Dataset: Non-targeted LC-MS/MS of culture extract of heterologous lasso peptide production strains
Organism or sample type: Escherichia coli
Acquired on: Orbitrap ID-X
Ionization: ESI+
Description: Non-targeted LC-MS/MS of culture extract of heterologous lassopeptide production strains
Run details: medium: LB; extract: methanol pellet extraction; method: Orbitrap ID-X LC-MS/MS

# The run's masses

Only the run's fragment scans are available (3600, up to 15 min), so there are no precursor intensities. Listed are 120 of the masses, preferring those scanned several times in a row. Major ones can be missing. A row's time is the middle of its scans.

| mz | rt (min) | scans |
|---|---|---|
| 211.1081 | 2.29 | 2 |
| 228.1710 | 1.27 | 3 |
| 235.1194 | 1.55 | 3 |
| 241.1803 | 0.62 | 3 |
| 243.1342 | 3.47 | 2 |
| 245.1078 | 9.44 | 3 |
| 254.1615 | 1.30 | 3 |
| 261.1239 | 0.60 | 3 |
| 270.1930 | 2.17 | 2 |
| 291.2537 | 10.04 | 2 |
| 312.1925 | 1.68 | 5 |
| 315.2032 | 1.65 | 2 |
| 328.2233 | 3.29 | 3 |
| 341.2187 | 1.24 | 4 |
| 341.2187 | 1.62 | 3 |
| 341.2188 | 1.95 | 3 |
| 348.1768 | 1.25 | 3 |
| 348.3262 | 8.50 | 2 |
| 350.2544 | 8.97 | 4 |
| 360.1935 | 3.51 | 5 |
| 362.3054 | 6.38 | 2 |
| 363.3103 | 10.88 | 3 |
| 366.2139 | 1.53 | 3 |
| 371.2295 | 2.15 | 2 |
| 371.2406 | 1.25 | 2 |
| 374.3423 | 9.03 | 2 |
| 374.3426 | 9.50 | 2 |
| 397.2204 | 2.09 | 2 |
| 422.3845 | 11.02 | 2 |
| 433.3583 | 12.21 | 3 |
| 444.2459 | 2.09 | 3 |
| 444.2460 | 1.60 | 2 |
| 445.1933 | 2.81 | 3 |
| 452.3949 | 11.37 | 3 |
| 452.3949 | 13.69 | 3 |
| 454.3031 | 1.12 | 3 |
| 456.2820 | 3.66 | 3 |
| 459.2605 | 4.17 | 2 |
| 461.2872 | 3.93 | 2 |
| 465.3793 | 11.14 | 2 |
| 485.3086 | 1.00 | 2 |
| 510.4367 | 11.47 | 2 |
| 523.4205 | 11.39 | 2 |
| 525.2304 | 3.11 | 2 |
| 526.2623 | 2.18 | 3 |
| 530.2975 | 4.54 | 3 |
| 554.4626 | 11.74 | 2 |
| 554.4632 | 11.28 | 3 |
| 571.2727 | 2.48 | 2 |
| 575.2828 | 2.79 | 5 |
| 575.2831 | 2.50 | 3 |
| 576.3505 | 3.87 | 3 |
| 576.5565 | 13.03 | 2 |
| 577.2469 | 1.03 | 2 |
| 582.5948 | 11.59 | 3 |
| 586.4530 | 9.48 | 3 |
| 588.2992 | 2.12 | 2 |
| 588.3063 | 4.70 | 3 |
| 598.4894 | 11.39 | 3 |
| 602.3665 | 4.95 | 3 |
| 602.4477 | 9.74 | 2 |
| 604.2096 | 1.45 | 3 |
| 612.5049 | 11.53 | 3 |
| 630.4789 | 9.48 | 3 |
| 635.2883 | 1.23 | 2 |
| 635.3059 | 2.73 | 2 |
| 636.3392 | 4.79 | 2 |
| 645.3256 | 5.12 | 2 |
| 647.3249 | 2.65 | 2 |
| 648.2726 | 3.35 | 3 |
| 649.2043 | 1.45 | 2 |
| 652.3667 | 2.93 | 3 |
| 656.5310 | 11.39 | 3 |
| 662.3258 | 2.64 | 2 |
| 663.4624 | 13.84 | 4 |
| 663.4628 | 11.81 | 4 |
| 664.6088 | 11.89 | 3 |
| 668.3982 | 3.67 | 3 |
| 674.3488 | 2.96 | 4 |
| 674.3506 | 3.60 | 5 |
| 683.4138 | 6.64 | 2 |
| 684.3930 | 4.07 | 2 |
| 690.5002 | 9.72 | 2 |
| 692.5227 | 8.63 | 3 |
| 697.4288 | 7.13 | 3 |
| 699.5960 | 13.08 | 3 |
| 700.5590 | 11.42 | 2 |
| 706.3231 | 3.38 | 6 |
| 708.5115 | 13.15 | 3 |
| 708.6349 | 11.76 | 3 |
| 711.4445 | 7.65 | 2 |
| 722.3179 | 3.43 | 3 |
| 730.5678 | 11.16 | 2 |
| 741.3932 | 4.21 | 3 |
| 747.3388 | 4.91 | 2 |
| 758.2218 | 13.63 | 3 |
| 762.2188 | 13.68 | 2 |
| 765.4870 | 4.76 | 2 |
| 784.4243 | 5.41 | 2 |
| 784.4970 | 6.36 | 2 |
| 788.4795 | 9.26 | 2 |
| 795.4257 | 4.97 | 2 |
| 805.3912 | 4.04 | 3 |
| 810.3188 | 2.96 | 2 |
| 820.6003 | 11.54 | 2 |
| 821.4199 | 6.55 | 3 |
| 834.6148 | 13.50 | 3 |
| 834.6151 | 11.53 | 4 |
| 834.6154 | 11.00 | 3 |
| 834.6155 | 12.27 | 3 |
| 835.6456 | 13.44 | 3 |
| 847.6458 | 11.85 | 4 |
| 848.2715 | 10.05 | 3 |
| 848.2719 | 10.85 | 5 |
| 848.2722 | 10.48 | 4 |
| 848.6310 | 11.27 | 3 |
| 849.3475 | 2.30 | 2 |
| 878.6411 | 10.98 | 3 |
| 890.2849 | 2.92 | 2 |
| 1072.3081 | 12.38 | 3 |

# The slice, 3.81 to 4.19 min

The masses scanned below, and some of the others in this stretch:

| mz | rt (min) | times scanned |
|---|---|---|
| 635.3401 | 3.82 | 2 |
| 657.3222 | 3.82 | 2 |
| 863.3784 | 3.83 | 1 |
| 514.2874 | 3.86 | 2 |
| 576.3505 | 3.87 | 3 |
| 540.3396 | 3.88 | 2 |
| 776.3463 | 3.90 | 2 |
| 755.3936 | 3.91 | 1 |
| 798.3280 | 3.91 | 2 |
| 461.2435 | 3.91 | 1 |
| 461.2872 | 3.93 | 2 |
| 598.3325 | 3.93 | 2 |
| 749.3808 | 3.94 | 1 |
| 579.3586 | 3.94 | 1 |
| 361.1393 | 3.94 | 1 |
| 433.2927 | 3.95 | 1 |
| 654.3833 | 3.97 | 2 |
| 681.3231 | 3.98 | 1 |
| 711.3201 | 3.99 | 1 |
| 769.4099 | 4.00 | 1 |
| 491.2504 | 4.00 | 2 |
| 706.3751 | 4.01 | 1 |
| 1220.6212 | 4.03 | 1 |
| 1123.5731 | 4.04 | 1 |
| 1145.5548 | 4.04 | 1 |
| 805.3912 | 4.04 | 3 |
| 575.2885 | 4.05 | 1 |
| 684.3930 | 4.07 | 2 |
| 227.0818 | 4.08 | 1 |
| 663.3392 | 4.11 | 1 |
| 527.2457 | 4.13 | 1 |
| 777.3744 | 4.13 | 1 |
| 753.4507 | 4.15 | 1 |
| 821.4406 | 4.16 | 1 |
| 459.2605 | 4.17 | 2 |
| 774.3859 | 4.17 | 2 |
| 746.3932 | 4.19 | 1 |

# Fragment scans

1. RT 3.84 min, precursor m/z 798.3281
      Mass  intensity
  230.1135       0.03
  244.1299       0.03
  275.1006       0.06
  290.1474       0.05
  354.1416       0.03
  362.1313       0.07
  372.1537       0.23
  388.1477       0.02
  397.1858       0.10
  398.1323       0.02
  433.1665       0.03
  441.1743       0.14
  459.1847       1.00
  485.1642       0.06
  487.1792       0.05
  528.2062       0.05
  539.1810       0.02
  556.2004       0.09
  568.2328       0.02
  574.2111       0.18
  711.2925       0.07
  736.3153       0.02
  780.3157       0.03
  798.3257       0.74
Ion C35H49N7NaO13+, likely [M+Na]+ of C35H49N7O13; structure open. Another ion of the same compound would help confirm this.
Assigned peaks: 290.1474: C13H21N3NaO3+ | 798.3257: C35H49N7NaO13+ (precursor)

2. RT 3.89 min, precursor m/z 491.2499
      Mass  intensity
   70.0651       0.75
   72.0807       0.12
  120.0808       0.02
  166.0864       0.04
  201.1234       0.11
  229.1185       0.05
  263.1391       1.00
Ion formula probably C24H35N4O7+. This scan alone may not settle the call.
Assigned peaks: 70.0651: C4H8N+ | 72.0807: C4H10N+ | 166.0864: C9H12NO2+ | 201.1234: C9H17N2O3+ | 229.1185: C10H17N2O4+ | 263.1391: C14H19N2O3+

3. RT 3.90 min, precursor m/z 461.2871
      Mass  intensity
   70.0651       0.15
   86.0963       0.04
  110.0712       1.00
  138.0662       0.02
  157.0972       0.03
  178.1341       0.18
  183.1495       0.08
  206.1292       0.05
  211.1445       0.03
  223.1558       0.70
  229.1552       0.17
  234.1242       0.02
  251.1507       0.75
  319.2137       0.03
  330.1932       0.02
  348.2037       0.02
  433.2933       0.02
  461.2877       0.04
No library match. No formula scored well. Fragments with one fitting formula: 110.0712 C5H8N3+, 70.0651 C4H8N+.

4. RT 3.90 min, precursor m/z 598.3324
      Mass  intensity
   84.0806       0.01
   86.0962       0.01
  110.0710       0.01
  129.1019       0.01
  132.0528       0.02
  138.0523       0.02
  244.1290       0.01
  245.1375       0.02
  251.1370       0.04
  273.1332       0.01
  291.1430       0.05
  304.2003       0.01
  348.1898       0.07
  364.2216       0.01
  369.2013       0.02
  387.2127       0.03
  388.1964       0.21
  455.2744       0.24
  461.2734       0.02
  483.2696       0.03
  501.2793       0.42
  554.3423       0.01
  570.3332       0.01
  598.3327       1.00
Ion C28H45N7NaO6+, likely [M+Na]+ of C28H45N7O6; structure open. Class: Polypeptides.
Assigned peaks: 132.0528: C5H7N3Na+ | 251.1370: C11H20N2NaO3+ | 291.1430: C12H20N4NaO3+ | 461.2734: C22H38N4NaO5+ | 501.2793: C23H38N6NaO5+ (C5H7NO lost) | 598.3327: C28H45N7NaO6+ (precursor)

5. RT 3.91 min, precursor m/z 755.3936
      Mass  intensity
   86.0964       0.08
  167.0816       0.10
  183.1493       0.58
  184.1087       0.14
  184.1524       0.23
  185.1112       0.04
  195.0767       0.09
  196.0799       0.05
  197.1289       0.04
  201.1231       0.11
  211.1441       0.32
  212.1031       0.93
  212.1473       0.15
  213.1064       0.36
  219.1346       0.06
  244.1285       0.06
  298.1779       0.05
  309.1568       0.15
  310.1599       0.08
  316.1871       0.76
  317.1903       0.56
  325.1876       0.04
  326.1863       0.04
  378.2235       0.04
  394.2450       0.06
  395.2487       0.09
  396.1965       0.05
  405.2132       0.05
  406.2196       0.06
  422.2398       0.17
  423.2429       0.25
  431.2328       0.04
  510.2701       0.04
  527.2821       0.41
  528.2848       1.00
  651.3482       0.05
Ion C33H55N8O12+, likely [M+H]+ of C33H54N8O12; structure open. This scan alone may not settle the call.
Assigned peaks: 86.0964: C5H12N+ | 167.0816: C8H11N2O2+ | 183.1493: C10H19N2O+ | 184.1087: C8H14N3O2+ | 195.0767: C9H11N2O3+ | 201.1231: C9H17N2O3+ | 211.1441: C11H19N2O2+ | 212.1031: C9H14N3O3+ | 244.1285: C10H18N3O4+ | 298.1779: C15H20N7+ | 510.2701: C26H40NO9+ | 651.3482: C29H47N8O9+

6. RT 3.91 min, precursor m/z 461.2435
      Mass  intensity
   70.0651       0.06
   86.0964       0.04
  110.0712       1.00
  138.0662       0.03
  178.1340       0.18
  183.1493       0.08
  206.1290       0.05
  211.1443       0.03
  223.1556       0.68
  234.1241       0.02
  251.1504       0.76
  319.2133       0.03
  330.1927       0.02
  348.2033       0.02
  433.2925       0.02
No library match. Formula candidates: C20H37N4O6S+, score 0.27. Fragments with one fitting formula: 110.0712 C5H8N3+, 70.0651 C4H8N+.

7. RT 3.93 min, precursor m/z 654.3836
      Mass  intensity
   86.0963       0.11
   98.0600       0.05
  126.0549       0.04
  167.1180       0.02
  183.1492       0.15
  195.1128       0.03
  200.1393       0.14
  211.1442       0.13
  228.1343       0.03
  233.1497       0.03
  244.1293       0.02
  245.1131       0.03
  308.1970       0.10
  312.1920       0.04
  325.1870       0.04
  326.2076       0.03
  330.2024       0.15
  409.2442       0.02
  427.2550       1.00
[M+H]+ of C30H51N7O9; a weak lead is CCC(C)C(NC(=O)C(N)CC(N)=O)C(=O)N1CCCC1C(=O)N1CCCC1C(=O)NC(CC(C)C)C(=O)NC(C(=O)O)C(C)O or something close to it. Class: Polypeptides.
Assigned peaks: 86.0963: C5H12N+ | 98.0600: C5H8NO+ | 126.0549: C6H8NO2+ | 183.1492: C10H19N2O+ | 200.1393: C9H18N3O2+ | 211.1442: C11H19N2O2+ | 308.1970: C16H26N3O3+ | 427.2550: C20H35N4O6+

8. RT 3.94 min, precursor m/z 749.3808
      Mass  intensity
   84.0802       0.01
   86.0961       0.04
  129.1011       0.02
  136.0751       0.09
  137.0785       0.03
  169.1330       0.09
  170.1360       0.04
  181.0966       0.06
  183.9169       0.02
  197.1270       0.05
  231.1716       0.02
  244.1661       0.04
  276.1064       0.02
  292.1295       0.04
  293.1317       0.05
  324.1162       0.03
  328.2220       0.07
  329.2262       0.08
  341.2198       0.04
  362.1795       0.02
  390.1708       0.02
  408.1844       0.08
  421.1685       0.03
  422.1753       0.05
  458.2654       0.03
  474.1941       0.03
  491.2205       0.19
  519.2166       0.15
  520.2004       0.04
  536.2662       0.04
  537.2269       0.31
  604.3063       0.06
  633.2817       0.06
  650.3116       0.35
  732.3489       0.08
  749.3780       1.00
Ion C32H54N8NaO11+, likely [M+Na]+ of C32H54N8O11; structure open. Class: Carboxylic acids and derivatives. Another ion of the same compound would help confirm this.
Assigned peaks: 84.0802: C5H10N+ | 86.0961: C5H12N+ | 136.0751: C8H10NO+ | 169.1330: C9H17N2O+ | 181.0966: C9H13N2O2+ | 197.1270: C8H15N5O+• | 231.1716: C14H24NaO+ | 749.3780: C32H54N8NaO11+ (precursor)

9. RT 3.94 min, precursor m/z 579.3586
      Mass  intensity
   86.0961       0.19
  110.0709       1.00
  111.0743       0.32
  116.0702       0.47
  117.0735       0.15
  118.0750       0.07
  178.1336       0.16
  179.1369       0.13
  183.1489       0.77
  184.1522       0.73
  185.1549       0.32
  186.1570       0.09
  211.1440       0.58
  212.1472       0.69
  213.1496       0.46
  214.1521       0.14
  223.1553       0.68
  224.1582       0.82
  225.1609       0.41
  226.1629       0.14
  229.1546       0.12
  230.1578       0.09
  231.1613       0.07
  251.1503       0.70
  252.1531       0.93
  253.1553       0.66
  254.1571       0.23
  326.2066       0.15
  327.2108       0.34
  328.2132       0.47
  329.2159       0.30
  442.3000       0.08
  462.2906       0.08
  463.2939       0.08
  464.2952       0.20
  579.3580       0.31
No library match. No formula scored well. Fragments with one fitting formula: 116.0702 C5H10NO2+, 110.0709 C5H8N3+, 86.0961 C5H12N+.

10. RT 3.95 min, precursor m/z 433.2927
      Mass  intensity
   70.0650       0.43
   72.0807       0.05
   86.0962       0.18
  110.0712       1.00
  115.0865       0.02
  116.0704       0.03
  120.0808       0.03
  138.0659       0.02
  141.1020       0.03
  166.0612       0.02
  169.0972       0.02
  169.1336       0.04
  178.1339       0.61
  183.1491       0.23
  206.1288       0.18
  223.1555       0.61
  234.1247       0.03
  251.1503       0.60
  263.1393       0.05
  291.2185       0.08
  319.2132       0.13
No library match. Formula candidates: C22H37N6O3+, score 0.18. Fragments with one fitting formula: 110.0712 C5H8N3+, 86.0962 C5H12N+, 72.0807 C4H10N+, 70.0650 C4H8N+.

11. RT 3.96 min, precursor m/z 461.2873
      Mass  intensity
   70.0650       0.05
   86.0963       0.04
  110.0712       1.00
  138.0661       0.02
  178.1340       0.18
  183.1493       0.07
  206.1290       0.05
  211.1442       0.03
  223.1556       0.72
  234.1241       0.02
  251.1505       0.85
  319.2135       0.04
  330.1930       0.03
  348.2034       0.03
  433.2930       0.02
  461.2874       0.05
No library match. Formula candidates: C23H37N6O4+, score 0.20. Fragments with one fitting formula: 110.0712 C5H8N3+.

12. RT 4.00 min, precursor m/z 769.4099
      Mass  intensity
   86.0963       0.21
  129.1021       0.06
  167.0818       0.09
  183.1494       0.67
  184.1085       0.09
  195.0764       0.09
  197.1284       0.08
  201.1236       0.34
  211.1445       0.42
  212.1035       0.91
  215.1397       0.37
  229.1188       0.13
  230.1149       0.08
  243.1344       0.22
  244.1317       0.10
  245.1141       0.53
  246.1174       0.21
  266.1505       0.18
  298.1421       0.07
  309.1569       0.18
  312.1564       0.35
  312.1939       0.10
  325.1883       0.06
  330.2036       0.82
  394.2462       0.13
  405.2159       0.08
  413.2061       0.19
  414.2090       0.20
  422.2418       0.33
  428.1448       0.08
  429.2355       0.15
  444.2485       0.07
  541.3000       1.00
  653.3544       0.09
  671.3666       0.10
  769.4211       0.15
Ion C34H57N8O12+, likely [M+H]+ of C34H56N8O12; structure open. This scan alone may not settle the call.
Assigned peaks: 86.0963: C5H12N+ | 129.1021: C6H13N2O+ | 167.0818: C8H11N2O2+ | 183.1494: C10H19N2O+ | 184.1085: C8H14N3O2+ | 195.0764: C9H11N2O3+ | 197.1284: C10H17N2O2+ | 201.1236: C9H17N2O3+ | 211.1445: C11H19N2O2+ | 212.1035: C9H14N3O3+ | 215.1397: C10H19N2O3+ | 230.1149: C10H12N7+ | 244.1317: C13H16N4O+• | 266.1505: C13H20N3O3+ | 312.1939: C16H22N7+ | 444.2485: C24H34N3O5+

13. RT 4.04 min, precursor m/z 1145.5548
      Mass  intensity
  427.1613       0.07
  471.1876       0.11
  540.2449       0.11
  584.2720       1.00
Composition C48H86N10NaO16S2+; not identified further. Another ion of the same compound would help confirm this. Some main peaks are unassigned, so the spectrum may be mixed.

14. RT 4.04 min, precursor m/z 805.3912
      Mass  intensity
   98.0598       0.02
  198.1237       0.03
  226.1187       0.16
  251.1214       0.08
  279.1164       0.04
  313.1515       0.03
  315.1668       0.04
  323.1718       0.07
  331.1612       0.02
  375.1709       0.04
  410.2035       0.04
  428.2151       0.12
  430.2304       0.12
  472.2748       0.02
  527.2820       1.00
Ion C37H57N8O10S+, likely [M+H]+ of C37H56N8O10S; structure open.
Assigned peaks: 226.1187: C10H16N3O3+
Possible structures for C37H56N8O10S [M+H]+ (probability): CSCCC(N)C(=O)NC(Cc1ccccc1)C(=O)N1CCCC1C(=O)N1CCCC1C(=O)NC(CCC(N)=O)C(=O)NC(CO)C(=O)NC(C(=O)O)C(C)C (in silico): 19% | something else: 81%

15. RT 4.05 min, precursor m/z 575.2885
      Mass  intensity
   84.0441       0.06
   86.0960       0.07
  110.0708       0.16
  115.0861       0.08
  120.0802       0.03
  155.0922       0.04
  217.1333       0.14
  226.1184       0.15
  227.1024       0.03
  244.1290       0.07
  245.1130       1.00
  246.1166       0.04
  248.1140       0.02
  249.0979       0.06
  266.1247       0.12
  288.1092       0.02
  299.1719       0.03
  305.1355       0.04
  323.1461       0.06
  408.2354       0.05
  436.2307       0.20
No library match. No formula scored well. Fragments with one fitting formula: 115.0861 C5H11N2O+, 110.0708 C5H8N3+, 86.0960 C5H12N+, 84.0441 C4H6NO+.

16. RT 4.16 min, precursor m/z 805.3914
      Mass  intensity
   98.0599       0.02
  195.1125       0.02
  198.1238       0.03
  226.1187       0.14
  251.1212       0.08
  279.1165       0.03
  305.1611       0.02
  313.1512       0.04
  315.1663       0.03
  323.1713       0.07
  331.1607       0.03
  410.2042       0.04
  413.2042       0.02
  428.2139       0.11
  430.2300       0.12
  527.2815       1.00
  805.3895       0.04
Ion C37H57N8O10S+, likely [M+H]+ of C37H56N8O10S; structure open.
Assigned peaks: 226.1187: C10H16N3O3+ | 410.2042: C18H28N5O6+ | 805.3895: C37H57N8O10S+ (precursor)
Possible structures for C37H56N8O10S [M+H]+ (probability): CSCCC(N)C(=O)NC(Cc1ccccc1)C(=O)N1CCCC1C(=O)N1CCCC1C(=O)NC(CCC(N)=O)C(=O)NC(CO)C(=O)NC(C(=O)O)C(C)C (in silico): 19% | something else: 81%

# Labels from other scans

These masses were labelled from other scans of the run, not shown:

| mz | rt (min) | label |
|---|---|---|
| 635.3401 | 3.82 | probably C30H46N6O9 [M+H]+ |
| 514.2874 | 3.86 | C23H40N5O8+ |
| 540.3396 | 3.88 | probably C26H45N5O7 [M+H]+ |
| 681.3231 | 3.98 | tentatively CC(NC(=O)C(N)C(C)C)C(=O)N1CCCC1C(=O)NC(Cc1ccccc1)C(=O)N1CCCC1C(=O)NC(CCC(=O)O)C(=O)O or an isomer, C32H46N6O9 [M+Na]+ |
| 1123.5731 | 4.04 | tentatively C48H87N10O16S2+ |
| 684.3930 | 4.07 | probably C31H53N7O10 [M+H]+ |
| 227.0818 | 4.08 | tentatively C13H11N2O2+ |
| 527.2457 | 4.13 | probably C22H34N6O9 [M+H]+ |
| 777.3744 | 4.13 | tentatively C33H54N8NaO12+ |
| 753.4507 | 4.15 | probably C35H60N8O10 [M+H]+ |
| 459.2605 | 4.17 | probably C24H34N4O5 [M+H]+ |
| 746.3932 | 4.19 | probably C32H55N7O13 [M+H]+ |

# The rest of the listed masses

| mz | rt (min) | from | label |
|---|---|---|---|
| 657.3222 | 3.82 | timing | probably [M+Na]+ of the molecule that gives 635.3401 (C30H46N6O9) |
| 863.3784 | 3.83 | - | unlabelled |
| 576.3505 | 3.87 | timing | probably [M+H]+ of the molecule that gives 598.3325 (C28H45N7O6) |
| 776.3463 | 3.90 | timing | probably [M+H]+ of the molecule that gives 798.3280 (C35H49N7O13) |
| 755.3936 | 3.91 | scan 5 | probably C33H54N8O12 [M+H]+ |
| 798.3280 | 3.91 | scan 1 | probably C35H49N7O13 [M+Na]+ |
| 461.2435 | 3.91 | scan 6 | unlabelled |
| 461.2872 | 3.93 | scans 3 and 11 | unlabelled |
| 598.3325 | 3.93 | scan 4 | probably C28H45N7O6 [M+Na]+ |
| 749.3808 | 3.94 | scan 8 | probably C32H54N8O11 [M+Na]+ |
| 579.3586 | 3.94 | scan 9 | unlabelled |
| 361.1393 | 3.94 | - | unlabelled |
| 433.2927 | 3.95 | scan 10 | unlabelled |
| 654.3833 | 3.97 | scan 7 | tentatively CCC(C)C(NC(=O)C(N)CC(N)=O)C(=O)N1CCCC1C(=O)N1CCCC1C(=O)NC(CC(C)C)C(=O)NC(C(=O)O)C(C)O or an isomer, C30H51N7O9 [M+H]+ |
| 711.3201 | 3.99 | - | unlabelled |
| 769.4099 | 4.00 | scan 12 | probably C34H56N8O12 [M+H]+ |
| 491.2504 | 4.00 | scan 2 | tentatively C24H35N4O7+ |
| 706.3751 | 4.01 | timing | probably [M+Na]+ of the molecule that gives 684.3930 (C31H53N7O10) |
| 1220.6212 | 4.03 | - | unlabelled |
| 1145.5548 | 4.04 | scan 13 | probably C48H86N10NaO16S2+ (the spectrum may be mixed) |
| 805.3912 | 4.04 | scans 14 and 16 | probably C37H56N8O10S [M+H]+ |
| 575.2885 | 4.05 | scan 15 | unlabelled |
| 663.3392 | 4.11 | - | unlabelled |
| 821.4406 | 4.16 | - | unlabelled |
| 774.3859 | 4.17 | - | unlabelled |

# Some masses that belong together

- At 3.82 min, 2 masses probably come from one molecule, C30H46N6O9: 635.3401 [M+H]+ and 657.3222 [M+Na]+.
- At 3.91 min, 2 masses probably come from one molecule, C35H49N7O13: 798.3280 [M+Na]+ and 776.3463 [M+H]+.
- At 3.93 min, 2 masses probably come from one molecule, C28H45N7O6: 598.3325 [M+Na]+ and 576.3505 [M+H]+.
- At 4.07 min, 2 masses probably come from one molecule, C31H53N7O10: 684.3930 [M+H]+ and 706.3751 [M+Na]+.